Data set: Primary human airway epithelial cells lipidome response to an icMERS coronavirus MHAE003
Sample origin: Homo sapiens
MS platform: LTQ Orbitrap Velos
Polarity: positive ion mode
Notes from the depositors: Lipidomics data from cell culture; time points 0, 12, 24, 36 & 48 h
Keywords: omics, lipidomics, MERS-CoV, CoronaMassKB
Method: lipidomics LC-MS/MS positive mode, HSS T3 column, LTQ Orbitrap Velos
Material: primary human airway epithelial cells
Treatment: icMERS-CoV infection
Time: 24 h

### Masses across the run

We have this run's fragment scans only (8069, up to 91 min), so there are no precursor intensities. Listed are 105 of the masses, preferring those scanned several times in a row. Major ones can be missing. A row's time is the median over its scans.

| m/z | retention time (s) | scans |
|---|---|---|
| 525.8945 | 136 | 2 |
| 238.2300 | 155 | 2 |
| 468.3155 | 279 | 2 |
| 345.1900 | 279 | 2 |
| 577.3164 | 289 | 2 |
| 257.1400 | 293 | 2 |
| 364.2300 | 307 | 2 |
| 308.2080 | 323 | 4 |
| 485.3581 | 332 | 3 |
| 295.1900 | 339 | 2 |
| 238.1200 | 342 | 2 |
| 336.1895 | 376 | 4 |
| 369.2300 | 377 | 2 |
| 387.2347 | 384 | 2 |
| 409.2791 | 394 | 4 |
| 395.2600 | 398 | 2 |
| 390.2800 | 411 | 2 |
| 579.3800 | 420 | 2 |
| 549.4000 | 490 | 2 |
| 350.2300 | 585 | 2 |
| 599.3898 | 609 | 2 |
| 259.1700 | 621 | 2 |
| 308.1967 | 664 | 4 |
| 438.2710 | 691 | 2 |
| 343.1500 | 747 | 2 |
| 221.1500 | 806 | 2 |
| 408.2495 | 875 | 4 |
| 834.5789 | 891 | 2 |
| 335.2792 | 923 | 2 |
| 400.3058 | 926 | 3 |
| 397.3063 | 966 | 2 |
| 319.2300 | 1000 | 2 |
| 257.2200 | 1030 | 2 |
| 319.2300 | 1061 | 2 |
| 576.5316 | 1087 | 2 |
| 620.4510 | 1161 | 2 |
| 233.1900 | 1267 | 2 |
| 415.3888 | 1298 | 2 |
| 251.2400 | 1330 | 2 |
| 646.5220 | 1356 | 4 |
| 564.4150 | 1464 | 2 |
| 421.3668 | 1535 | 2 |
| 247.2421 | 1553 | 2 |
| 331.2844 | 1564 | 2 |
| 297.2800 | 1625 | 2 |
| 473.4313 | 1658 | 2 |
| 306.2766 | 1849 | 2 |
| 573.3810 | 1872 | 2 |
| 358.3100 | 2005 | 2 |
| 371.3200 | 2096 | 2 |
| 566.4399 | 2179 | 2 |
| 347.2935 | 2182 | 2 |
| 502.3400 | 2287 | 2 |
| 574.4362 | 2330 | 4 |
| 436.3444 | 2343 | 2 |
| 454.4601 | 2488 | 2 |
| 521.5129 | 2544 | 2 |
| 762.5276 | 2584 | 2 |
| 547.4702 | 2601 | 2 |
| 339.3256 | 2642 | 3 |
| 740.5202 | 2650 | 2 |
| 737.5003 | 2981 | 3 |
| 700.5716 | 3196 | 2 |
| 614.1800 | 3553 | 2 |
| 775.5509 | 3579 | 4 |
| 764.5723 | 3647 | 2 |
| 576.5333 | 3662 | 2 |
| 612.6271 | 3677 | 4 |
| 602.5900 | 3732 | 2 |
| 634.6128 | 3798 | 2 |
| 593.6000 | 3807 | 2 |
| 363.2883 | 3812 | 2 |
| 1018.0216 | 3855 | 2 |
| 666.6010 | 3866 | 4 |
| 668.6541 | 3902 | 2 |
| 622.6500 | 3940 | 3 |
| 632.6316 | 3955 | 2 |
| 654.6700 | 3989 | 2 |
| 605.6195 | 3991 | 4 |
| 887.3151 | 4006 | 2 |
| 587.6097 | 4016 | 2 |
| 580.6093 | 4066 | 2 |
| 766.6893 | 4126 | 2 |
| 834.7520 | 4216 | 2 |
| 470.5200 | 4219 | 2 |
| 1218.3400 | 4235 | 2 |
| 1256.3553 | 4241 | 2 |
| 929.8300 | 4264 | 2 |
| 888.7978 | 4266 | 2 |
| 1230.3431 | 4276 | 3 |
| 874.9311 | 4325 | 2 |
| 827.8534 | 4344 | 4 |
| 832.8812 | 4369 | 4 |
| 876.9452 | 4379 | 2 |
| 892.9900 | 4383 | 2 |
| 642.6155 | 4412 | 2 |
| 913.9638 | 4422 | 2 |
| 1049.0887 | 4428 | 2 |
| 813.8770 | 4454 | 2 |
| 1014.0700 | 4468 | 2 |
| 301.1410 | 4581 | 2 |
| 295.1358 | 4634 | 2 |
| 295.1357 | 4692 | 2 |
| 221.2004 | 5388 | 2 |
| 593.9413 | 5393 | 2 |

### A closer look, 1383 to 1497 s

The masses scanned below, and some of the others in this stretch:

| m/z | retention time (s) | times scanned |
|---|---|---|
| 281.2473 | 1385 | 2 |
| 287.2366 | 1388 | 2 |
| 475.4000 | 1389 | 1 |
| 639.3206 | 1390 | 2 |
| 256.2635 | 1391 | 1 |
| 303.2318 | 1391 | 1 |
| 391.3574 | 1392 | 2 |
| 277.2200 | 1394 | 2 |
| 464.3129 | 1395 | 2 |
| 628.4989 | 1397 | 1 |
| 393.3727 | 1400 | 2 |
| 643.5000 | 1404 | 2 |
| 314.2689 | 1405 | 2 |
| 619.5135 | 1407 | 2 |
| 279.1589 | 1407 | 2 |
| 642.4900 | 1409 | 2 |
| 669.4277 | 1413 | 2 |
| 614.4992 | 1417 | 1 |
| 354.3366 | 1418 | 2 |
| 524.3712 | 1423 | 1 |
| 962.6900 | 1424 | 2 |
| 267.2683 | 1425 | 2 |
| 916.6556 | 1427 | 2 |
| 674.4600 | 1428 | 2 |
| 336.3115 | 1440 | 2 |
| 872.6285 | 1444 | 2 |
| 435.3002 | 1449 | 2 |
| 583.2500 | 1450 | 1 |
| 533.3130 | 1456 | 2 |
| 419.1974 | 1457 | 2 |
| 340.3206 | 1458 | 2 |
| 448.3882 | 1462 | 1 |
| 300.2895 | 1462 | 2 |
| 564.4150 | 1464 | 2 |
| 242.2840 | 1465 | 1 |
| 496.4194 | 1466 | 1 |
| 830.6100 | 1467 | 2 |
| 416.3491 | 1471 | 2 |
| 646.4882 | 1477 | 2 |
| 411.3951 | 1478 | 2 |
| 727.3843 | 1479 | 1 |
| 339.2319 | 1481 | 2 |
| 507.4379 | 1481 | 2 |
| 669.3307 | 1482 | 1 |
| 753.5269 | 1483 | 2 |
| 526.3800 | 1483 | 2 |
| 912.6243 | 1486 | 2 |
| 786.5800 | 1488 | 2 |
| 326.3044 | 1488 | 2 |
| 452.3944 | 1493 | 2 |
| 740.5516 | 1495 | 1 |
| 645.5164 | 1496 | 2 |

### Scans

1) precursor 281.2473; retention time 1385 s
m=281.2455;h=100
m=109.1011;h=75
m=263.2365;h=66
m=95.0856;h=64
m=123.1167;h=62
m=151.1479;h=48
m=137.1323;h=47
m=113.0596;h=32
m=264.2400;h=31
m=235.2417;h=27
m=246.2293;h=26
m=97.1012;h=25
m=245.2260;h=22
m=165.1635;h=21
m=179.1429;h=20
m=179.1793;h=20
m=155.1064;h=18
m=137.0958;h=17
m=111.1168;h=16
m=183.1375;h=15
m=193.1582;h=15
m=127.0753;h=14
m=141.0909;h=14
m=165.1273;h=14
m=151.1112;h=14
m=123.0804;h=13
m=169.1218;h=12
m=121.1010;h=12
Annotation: Composition C18H33O2+; not identified further. (p = 1.00).
Peaks:
95.0856 C7H11+
97.1012 C7H13+
109.1011 C8H13+
111.1168 C8H15+
113.0596 C6H9O2+
121.1010 C9H13+
123.0804 C8H11O+
123.1167 C9H15+
127.0753 C7H11O2+
137.0958 C9H13O+
137.1323 C10H17+
141.0909 C8H13O2+
151.1112 C10H15O+
151.1479 C11H19+
155.1064 C9H15O2+
165.1273 C11H17O+
165.1635 C12H21+
169.1218 C10H17O2+
179.1429 C12H19O+
179.1793 C13H23+
183.1375 C11H19O2+ (C7H14 lost)
193.1582 C13H21O+ (C5H12O lost)
235.2417 C17H31+ (CH2O2 lost)
245.2260 C18H29+ (2 H2O lost)
263.2365 C18H31O+ (H2O lost)
281.2455 C18H33O2+ precursor

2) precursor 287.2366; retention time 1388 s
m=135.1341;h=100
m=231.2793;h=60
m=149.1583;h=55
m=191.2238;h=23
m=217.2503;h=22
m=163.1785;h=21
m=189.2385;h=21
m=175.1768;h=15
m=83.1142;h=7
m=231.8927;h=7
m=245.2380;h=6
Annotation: Composition C20H31O+; not identified further. A better scan would help confirm this. Some main peaks are unassigned, so the spectrum may be mixed.

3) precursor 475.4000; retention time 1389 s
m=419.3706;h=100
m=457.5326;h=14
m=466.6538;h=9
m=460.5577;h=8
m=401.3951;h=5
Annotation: Candidate ion formulas, none certain: C27H55O6+, score 0.15. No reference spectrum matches.

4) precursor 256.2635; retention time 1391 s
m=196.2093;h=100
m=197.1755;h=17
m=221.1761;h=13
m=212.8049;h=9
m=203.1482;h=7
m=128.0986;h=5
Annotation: Ion formula probably C16H34NO+. A better scan would help confirm this.

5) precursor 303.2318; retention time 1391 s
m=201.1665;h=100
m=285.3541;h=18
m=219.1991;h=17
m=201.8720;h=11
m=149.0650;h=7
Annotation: Ion formula probably C20H31O2+. A better scan would help confirm this. Some main peaks are unassigned, so the spectrum may be mixed.

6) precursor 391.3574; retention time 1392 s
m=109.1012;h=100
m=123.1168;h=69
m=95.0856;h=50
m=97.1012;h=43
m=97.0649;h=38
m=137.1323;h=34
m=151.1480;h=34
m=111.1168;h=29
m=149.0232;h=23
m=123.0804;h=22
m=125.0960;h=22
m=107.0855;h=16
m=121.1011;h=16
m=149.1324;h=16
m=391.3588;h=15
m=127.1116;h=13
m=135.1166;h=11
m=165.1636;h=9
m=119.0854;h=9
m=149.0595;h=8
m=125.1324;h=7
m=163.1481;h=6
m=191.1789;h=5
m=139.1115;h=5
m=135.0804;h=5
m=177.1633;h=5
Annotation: Formula only (level 4): ion C26H47O2+; adduct uncertain.
Peaks:
95.0856 C7H11+
97.0649 C6H9O+
97.1012 C7H13+
107.0855 C8H11+
109.1012 C8H13+
111.1168 C8H15+
119.0854 C9H11+
121.1011 C9H13+
123.0804 C8H11O+
123.1168 C9H15+
125.0960 C8H13O+
125.1324 C9H17+
127.1116 C8H15O+
135.0804 C9H11O+
135.1166 C10H15+
137.1323 C10H17+
139.1115 C9H15O+
149.1324 C11H17+
151.1480 C11H19+
163.1481 C12H19+
165.1636 C12H21+
177.1633 C13H21+
191.1789 C14H23+
391.3588 C26H47O2+ precursor

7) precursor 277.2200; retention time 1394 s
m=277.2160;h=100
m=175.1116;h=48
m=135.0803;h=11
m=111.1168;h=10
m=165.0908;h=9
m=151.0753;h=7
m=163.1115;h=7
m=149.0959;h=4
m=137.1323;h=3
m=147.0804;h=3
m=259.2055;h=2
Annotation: Formula: undetermined. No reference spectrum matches.

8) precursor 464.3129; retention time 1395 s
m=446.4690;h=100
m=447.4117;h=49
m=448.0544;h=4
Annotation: Composition C23H47NO6P+; not identified further. A better scan would help confirm this. Some main peaks are unassigned, so the spectrum may be mixed.

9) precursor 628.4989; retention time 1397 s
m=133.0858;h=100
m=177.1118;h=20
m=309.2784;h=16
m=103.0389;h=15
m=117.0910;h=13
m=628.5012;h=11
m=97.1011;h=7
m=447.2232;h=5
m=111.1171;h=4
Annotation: Likely formula C32H66O10 ([M+NH4]+, ion C32H70NO10+). (p = 0.96).
Peaks:
97.1011 C7H13+
103.0389 C4H7O3+
111.1171 C8H15+
117.0910 C6H13O2+
133.0858 C6H13O3+
177.1118 C8H17O4+
309.2784 C20H37O2+
628.5012 C32H70NO10+ precursor
Chance of each structure for C32H66O10 [M+NH4]+:
CCCCCCCCCCCCCCOCCOCCOCCOCCOCCOCCOCCOCCOCCO: 0.50
something else: 0.50

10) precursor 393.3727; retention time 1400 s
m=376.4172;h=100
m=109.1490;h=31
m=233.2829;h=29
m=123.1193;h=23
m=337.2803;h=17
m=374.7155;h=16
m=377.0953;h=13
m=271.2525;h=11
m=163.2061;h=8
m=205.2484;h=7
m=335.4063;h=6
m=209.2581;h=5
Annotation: Ion formula probably C26H49O2+. A better scan would help confirm this. Some main peaks are unassigned, so the spectrum may be mixed.

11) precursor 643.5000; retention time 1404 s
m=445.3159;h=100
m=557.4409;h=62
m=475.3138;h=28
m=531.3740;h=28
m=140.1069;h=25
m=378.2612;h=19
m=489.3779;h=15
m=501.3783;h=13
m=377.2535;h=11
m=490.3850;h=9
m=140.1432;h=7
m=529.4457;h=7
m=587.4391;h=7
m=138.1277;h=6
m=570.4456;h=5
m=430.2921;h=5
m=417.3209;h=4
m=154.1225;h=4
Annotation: Likely inorganic or metal-containing ion. A better scan would help confirm this. (p = 0.78)

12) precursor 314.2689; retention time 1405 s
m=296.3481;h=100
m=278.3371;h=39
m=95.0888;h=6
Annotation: Ion formula probably C18H36NO3+. A better scan would help confirm this. Some main peaks are unassigned, so the spectrum may be mixed.

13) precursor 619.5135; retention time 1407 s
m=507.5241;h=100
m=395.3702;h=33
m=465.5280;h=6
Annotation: Likely inorganic or metal-containing ion. A better scan would help confirm this. (p = 0.78)

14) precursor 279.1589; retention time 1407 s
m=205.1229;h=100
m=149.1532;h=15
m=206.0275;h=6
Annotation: Ion formula probably C16H23O4+. (p = 0.90).
Peaks:
205.1229 C13H17O2+ (C3H6O2 lost)

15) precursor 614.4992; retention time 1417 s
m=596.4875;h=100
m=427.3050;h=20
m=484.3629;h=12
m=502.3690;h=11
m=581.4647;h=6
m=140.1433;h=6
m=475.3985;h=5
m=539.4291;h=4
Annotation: Precursor loses H2O to 596.4875. Small ions: 140.1433 C9H18N+. Formula: undetermined. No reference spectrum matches.

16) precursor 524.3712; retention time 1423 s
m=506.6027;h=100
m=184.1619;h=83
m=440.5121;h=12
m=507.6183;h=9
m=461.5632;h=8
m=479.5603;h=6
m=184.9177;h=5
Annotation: Ion formula probably C26H55NO7P+. A better scan would help confirm this. Some main peaks are unassigned, so the spectrum may be mixed.

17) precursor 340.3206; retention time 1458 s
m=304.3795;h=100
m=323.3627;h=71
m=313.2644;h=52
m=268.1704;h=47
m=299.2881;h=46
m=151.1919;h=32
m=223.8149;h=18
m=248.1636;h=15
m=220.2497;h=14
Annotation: Ion formula probably C21H42NO2+. Some main peaks are unassigned, so the spectrum may be mixed.

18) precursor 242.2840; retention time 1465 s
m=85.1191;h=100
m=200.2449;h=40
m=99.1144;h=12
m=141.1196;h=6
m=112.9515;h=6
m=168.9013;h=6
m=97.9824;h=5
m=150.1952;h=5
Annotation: Composition C16H36N+; not identified further. Some main peaks are unassigned, so the spectrum may be mixed.

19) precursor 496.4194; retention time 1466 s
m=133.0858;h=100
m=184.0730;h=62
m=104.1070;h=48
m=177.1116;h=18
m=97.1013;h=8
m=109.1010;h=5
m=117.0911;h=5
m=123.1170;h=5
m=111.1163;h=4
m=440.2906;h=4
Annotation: Small ions: 109.1010 C8H13+, 104.1070 C5H14NO+, 97.1013 C7H13+. Formula: undetermined. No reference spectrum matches.

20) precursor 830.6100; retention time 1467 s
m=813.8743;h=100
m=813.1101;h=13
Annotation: Ion formula probably C42H86NO14+. The selected precursor is its M+2 isotope peak.

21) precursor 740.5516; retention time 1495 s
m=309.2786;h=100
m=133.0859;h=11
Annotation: Likely formula C38H74O12 ([M+NH4]+, ion C38H78NO12+). (p = 0.96).
Peaks:
133.0859 C6H13O3+
309.2786 C20H37O2+
Chance of each structure for C38H74O12 [M+NH4]+:
CCCCCCCCC=CCCCCCCCC(=O)OCCOCCOCCOCCOCCOCCOCCOCCOCCOCCO (in silico): 0.22
something else: 0.78

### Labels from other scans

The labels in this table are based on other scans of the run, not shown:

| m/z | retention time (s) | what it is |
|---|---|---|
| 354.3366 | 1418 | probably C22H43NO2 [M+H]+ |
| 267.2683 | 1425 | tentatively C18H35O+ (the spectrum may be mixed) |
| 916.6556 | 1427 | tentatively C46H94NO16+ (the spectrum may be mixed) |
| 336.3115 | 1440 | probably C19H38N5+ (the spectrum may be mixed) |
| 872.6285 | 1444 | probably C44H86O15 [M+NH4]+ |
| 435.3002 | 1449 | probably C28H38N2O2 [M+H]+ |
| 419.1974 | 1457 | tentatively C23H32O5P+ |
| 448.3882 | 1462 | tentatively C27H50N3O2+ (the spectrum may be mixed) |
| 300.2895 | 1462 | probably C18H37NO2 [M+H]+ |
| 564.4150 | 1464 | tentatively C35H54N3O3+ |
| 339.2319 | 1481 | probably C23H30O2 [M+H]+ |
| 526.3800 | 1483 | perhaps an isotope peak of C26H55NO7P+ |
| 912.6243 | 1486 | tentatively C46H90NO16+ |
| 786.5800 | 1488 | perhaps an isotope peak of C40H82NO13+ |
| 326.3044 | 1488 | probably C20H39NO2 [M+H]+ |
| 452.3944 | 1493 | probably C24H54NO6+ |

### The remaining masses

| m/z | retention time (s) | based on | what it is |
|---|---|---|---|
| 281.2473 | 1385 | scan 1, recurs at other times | C18H33O2+ (perhaps background, or a peak's tail) |
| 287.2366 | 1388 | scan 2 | probably C20H31O+ (the spectrum may be mixed) |
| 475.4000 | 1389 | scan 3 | not assigned |
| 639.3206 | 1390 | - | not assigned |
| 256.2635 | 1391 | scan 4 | tentatively C16H34NO+ |
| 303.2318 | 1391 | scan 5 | tentatively C20H31O2+ (the spectrum may be mixed) |
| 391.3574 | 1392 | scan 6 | C26H47O2+ |
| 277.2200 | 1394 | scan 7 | not assigned |
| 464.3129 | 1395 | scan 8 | probably C23H47NO6P+ (the spectrum may be mixed) |
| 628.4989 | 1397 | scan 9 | probably C32H66O10 [M+NH4]+ |
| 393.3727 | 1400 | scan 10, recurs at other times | tentatively C26H49O2+ (the spectrum may be mixed) (perhaps background, or a peak's tail) |
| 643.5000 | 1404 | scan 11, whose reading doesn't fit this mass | not assigned |
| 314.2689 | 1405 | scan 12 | tentatively C18H36NO3+ (the spectrum may be mixed) |
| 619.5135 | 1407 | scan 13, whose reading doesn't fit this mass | not assigned |
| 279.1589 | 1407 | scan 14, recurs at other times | tentatively C16H23O4+ (perhaps background, or a peak's tail) |
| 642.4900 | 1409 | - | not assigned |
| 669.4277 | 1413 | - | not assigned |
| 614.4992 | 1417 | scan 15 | not assigned |
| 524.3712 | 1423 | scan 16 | tentatively C26H55NO7P+ (the spectrum may be mixed) |
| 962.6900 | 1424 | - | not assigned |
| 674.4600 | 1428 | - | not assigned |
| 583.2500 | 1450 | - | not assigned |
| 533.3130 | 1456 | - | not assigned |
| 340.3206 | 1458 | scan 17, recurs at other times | tentatively C21H42NO2+ (the spectrum may be mixed) (perhaps background, or a peak's tail) |
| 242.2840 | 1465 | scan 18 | probably C16H36N+ (the spectrum may be mixed) |
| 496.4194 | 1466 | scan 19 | not assigned |
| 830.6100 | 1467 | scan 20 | perhaps an isotope peak of C42H86NO14+ |
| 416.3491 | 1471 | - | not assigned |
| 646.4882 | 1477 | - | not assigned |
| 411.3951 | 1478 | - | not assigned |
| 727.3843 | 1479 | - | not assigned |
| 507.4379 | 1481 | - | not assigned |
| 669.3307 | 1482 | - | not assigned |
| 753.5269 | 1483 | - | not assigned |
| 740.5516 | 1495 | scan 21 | probably C38H74O12 [M+NH4]+ |
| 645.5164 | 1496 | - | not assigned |